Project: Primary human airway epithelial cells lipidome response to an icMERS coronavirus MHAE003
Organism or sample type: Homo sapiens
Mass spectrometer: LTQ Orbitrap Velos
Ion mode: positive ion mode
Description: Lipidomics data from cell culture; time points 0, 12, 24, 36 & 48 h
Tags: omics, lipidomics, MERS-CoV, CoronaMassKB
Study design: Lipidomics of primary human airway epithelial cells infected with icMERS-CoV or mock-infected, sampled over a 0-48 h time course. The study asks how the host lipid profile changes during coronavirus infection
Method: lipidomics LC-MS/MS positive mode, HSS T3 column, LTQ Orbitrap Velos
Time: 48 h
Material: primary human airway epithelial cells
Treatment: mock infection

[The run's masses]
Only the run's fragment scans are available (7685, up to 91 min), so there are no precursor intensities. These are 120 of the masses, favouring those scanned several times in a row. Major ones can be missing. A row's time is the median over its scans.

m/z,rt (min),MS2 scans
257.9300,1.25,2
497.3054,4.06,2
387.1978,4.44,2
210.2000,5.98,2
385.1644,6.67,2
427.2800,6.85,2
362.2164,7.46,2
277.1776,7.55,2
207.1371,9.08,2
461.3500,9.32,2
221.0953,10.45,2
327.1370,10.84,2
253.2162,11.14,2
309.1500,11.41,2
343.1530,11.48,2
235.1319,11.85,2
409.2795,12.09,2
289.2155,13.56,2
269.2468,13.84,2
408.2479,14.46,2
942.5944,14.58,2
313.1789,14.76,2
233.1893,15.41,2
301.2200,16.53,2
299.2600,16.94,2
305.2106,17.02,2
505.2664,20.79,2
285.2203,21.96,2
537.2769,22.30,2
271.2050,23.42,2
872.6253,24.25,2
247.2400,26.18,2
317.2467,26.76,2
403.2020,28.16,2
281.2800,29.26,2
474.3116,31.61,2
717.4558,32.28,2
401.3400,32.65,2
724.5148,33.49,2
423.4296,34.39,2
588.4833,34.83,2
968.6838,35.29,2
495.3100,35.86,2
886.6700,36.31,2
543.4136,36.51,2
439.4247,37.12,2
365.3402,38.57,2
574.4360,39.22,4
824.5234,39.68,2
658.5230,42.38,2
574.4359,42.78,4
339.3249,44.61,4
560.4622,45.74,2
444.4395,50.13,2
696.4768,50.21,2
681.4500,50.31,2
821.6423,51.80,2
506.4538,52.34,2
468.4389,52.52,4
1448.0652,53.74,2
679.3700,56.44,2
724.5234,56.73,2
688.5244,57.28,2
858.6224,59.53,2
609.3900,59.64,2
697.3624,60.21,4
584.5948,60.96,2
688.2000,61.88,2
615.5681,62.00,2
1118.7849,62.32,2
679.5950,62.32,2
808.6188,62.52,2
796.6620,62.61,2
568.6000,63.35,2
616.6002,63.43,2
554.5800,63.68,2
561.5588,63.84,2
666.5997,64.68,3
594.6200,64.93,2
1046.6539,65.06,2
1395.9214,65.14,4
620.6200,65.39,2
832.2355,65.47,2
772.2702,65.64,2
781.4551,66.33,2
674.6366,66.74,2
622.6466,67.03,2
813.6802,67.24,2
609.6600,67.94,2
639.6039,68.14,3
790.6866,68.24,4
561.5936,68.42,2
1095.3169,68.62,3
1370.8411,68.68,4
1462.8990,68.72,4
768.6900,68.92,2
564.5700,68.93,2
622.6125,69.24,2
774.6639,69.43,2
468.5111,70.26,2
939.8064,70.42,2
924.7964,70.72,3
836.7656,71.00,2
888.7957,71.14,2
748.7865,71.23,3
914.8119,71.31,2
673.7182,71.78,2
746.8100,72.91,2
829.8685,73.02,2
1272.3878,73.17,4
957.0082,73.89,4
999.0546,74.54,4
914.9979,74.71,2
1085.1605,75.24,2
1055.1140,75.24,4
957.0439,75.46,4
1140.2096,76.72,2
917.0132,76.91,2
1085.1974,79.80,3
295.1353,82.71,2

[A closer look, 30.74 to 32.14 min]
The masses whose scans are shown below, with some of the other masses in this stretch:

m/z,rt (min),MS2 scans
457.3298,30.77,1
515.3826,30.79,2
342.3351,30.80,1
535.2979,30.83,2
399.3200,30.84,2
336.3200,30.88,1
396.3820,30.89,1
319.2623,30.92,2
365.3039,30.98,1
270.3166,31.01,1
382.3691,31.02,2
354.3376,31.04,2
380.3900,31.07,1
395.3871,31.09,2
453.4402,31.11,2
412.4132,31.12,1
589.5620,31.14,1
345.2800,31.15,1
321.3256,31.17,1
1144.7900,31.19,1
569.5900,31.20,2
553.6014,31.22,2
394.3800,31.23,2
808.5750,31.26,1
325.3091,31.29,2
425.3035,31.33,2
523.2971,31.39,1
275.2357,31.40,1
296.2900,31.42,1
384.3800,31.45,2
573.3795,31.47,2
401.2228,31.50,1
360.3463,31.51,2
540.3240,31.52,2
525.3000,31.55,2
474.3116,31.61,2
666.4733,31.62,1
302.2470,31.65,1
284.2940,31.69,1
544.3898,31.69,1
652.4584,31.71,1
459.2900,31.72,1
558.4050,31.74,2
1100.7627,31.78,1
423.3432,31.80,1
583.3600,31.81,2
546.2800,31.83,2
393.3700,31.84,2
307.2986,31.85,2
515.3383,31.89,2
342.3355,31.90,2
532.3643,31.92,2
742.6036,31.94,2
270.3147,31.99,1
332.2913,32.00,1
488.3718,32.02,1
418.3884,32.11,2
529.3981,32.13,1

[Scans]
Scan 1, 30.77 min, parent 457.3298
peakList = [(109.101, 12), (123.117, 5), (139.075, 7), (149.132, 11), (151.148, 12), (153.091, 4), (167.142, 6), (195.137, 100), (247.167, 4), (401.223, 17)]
Tentative composition C29H45O4+. This spectrum alone may not be enough to confirm it.
Peak assignments: m/z 247.167 C16H23O2+; m/z 195.137 C12H19O2+; m/z 167.142 C11H19O+; m/z 153.091 C9H13O2+; m/z 151.148 C11H19+; m/z 149.132 C11H17+; m/z 139.075 C8H11O2+; m/z 123.117 C9H15+; m/z 109.101 C8H13+

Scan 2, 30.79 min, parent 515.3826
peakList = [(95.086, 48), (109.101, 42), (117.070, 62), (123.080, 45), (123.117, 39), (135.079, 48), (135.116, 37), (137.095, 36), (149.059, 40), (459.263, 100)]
Small ions: 135.116 C10H15+, 123.117 C9H15+, 117.070 C9H9+, 109.101 C8H13+, 95.086 C7H11+. Formula: undetermined. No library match.

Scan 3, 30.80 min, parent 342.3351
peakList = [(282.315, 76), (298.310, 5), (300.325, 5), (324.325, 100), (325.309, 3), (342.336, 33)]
C21H44NO2+; most likely C21H43NO2 as [M+H]+. No structure assigned.
Peak assignments: m/z 342.336 C21H44NO2+ precursor; m/z 324.325 C21H42NO+; m/z 300.325 C19H42NO+; m/z 298.310 C19H40NO+; m/z 282.315 C19H40N+

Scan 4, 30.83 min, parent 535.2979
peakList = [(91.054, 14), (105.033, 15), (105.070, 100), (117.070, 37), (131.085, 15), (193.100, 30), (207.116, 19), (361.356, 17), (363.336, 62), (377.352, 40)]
Small ions: 131.085 C10H11+, 117.070 C9H9+, 105.070 C8H9+, 91.054 C7H7+. Formula: undetermined. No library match.

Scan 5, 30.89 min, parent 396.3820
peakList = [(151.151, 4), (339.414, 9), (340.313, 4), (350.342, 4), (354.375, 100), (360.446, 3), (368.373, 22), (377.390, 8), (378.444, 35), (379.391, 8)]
The ion is C25H50NO2+. This scan alone may not settle the call.

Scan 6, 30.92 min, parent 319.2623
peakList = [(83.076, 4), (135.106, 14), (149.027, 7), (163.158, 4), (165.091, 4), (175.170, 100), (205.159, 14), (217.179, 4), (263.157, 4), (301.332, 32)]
Tentative composition C21H35O2+.

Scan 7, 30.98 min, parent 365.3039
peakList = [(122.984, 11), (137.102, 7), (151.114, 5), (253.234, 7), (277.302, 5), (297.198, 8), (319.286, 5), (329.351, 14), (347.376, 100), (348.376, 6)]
Tentative composition C23H41O3+. This scan alone may not settle the call. Some main peaks are unassigned, so the spectrum may be mixed.

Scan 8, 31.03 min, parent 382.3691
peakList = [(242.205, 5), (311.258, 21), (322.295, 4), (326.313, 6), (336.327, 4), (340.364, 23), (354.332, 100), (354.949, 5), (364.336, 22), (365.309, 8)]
The ion is C24H48NO2+. This scan alone may not settle the call. Some main peaks are unassigned, so the spectrum may be mixed.

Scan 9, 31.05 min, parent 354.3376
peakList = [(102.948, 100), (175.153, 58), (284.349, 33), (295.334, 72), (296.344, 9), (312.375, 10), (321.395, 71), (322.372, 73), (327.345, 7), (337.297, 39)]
The ion is C22H44NO2+. This scan alone may not settle the call. Some main peaks are unassigned, so the spectrum may be mixed.

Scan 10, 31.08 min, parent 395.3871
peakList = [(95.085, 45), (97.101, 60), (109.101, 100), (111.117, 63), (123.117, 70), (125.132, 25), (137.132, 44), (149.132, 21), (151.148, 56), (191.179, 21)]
C26H51O2+; most likely C26H50O2 as [M+H]+. No structure assigned.
Peak assignments: m/z 191.179 C14H23+; m/z 151.148 C11H19+; m/z 149.132 C11H17+; m/z 137.132 C10H17+; m/z 125.132 C9H17+; m/z 123.117 C9H15+; m/z 111.117 C8H15+; m/z 109.101 C8H13+; m/z 97.101 C7H13+; m/z 95.085 C7H11+

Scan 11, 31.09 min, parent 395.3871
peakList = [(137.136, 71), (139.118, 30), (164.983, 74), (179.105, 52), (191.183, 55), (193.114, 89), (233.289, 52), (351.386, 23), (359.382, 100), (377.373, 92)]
Tentative composition C26H51O2+. Some main peaks are unassigned, so the spectrum may be mixed.

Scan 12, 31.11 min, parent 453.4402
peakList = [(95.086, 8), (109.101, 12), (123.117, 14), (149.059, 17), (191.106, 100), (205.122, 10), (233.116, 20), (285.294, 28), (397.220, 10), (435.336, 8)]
Small ions: 123.117 C9H15+, 109.101 C8H13+, 95.086 C7H11+. Tentative formulas, best first: C28H57N2O2+, score 0.18. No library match.

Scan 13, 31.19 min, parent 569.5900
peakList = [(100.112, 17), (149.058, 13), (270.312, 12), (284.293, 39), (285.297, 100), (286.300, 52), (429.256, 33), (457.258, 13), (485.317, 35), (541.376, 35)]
Possibly a dimer of the ion at 285.297. Small ions: 100.112 C6H14N+. Formula: undetermined. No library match.

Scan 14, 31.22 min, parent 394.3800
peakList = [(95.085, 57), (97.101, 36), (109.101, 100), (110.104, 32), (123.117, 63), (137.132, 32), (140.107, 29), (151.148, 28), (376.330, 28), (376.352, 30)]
Small ions: 151.148 C11H19+, 137.132 C10H17+, 123.117 C9H15+, 109.101 C8H13+, 97.101 C7H13+, 95.085 C7H11+. Formula: undetermined. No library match.

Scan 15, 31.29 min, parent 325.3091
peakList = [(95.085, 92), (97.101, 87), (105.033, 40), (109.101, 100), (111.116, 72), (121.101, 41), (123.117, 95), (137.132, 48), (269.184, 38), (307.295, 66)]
C21H41O2+; most likely C21H40O2 as [M+H]+. No structure assigned.
Peak assignments: m/z 137.132 C10H17+; m/z 123.117 C9H15+; m/z 121.101 C9H13+; m/z 111.116 C8H15+; m/z 109.101 C8H13+; m/z 97.101 C7H13+; m/z 95.085 C7H11+

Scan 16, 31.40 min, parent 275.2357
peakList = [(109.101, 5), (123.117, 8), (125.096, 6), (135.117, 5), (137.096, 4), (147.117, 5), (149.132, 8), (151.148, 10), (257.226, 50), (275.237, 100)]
C19H31O+; most likely C19H30O as [M+H]+. No structure assigned.
Peak assignments: m/z 275.237 C19H31O+ precursor; m/z 257.226 C19H29+; m/z 151.148 C11H19+; m/z 149.132 C11H17+; m/z 147.117 C11H15+; m/z 137.096 C9H13O+; m/z 135.117 C10H15+; m/z 125.096 C8H13O+; m/z 123.117 C9H15+; m/z 109.101 C8H13+

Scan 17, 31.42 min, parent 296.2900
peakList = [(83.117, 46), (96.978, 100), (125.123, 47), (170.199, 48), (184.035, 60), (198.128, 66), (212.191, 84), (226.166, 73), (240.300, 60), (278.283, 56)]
Formula: undetermined. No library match.

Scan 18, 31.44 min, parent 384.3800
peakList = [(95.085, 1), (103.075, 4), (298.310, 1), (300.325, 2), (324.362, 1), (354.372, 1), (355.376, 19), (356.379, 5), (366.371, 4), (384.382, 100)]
Tentative composition C24H50NO2+.

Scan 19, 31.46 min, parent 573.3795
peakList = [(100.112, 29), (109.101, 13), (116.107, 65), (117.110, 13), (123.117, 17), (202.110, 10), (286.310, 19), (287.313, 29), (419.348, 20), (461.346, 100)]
Small ions: 123.117 C9H15+, 109.101 C8H13+, 100.112 C6H14N+. Formula: undetermined. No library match.

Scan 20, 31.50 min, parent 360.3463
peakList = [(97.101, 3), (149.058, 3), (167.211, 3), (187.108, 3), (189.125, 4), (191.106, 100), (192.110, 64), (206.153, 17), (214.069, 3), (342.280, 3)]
Tentative composition C21H46NO3+. This scan alone may not settle the call.

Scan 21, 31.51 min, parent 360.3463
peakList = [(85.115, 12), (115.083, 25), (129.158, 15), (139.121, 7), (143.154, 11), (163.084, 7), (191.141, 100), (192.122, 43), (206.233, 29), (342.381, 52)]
Tentative composition C21H46NO3+. This scan alone may not settle the call.

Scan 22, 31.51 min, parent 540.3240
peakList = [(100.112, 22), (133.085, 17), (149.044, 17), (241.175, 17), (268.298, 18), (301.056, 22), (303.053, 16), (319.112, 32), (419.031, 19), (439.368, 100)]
Small ions: 100.112 C6H14N+. Formula: undetermined. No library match.

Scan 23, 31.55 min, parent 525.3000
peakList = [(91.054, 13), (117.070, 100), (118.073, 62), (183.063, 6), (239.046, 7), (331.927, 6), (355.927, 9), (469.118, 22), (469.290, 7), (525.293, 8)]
Small ions: 117.070 C9H9+, 91.054 C7H7+. Formula: undetermined. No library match.

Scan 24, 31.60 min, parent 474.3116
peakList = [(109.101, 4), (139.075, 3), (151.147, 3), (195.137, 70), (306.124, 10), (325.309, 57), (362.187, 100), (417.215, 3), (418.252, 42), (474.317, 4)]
Neutral losses: C4H8 to 418.252. Tentative formulas, best first: C28H45NO3P+, score 0.12. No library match.

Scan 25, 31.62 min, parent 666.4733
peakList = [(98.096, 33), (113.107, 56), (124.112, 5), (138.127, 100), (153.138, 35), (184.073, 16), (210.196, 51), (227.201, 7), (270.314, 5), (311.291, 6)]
Small ions: 153.138 C9H17N2+, 138.127 C9H16N+, 124.112 C8H14N+, 113.107 C6H13N2+, 98.096 C6H12N+. Formula: undetermined. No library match.

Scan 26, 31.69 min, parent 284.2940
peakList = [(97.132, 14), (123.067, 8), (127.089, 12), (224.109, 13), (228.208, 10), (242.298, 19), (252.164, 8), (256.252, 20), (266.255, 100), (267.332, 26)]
Tentative composition C18H38NO+. Some main peaks are unassigned, so the spectrum may be mixed.

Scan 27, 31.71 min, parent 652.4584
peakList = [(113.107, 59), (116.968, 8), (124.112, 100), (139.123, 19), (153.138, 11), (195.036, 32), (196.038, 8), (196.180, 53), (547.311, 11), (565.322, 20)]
Small ions: 153.138 C9H17N2+, 139.123 C8H15N2+, 124.112 C8H14N+, 113.107 C6H13N2+. Formula: undetermined. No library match.

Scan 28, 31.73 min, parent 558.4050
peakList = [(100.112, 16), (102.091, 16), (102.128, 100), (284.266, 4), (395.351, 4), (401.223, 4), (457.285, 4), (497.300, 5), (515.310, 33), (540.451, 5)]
Small ions: 102.128 C6H16N+, 100.112 C6H14N+. Formula: undetermined. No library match.

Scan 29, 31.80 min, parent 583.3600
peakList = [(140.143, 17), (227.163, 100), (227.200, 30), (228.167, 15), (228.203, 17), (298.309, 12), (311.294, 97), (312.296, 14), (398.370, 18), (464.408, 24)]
Small ions: 140.143 C9H18N+. Formula: undetermined. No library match.

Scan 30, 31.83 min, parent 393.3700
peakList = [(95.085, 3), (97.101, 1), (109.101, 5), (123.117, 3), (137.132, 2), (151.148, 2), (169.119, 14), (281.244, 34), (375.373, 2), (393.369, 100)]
Small ions: 151.148 C11H19+, 137.132 C10H17+, 123.117 C9H15+, 109.101 C8H13+, 95.085 C7H11+. Formula: undetermined. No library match.

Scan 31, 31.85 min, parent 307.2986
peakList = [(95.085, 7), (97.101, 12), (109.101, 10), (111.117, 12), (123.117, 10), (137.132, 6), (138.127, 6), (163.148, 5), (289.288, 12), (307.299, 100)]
The ion is C21H39O+.
Peak assignments: m/z 307.299 C21H39O+ precursor; m/z 289.288 C21H37+; m/z 163.148 C12H19+; m/z 137.132 C10H17+; m/z 123.117 C9H15+; m/z 111.117 C8H15+; m/z 109.101 C8H13+; m/z 97.101 C7H13+; m/z 95.085 C7H11+

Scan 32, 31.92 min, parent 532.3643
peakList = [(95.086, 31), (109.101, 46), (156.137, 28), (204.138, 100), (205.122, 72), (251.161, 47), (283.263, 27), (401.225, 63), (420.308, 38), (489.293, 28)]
Small ions: 109.101 C8H13+, 95.086 C7H11+. Formula: undetermined. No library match.

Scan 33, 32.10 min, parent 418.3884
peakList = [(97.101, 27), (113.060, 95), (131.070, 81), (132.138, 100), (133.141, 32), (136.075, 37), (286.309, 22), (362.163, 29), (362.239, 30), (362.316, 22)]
Small ions: 132.138 C7H18NO+, 97.101 C7H13+. Tentative formulas, best first: C24H52NO4+, score 0.12. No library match.

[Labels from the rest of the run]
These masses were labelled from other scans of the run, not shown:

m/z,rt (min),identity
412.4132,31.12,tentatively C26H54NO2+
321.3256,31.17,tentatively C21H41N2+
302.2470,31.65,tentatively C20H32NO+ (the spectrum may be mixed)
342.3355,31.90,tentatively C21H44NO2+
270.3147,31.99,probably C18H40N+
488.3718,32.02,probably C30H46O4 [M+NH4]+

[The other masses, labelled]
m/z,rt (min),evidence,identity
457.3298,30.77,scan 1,tentatively C29H45O4+
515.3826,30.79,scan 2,unassigned
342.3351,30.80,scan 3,probably C21H43NO2 [M+H]+
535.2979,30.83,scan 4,unassigned
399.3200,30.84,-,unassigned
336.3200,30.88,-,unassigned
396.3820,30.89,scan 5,probably C25H50NO2+
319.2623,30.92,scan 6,tentatively C21H35O2+
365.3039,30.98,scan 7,tentatively C23H41O3+ (the spectrum may be mixed)
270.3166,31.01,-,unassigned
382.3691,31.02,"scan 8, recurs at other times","probably C24H48NO2+ (the spectrum may be mixed) (perhaps background, or a peak's tail)"
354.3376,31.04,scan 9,probably C22H44NO2+ (the spectrum may be mixed)
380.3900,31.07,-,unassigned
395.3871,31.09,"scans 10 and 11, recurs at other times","probably C26H50O2 [M+H]+ (perhaps background, or a peak's tail)"
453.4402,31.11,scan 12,unassigned
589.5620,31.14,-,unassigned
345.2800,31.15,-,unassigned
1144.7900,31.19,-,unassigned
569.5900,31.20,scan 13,unassigned
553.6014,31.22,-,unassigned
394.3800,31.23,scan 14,unassigned
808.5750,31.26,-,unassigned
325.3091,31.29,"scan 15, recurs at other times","probably C21H40O2 [M+H]+ (perhaps background, or a peak's tail)"
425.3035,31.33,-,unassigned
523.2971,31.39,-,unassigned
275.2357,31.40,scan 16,probably C19H30O [M+H]+
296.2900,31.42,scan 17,unassigned
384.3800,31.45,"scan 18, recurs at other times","tentatively C24H50NO2+ (perhaps background, or a peak's tail)"
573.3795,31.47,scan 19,unassigned
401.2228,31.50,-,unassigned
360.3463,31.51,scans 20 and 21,tentatively C21H46NO3+
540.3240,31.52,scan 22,unassigned
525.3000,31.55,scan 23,unassigned
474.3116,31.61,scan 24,unassigned
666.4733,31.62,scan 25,unassigned
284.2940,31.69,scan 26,tentatively C18H38NO+ (the spectrum may be mixed)
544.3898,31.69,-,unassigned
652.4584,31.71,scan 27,unassigned
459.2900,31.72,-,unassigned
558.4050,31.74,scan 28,unassigned
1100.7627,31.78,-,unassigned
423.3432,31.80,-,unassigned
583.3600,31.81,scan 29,unassigned
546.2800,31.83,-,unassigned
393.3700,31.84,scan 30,unassigned
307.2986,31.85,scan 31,C21H39O+
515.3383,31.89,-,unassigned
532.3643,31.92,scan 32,unassigned
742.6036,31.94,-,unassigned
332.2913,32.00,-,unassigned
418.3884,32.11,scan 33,unassigned
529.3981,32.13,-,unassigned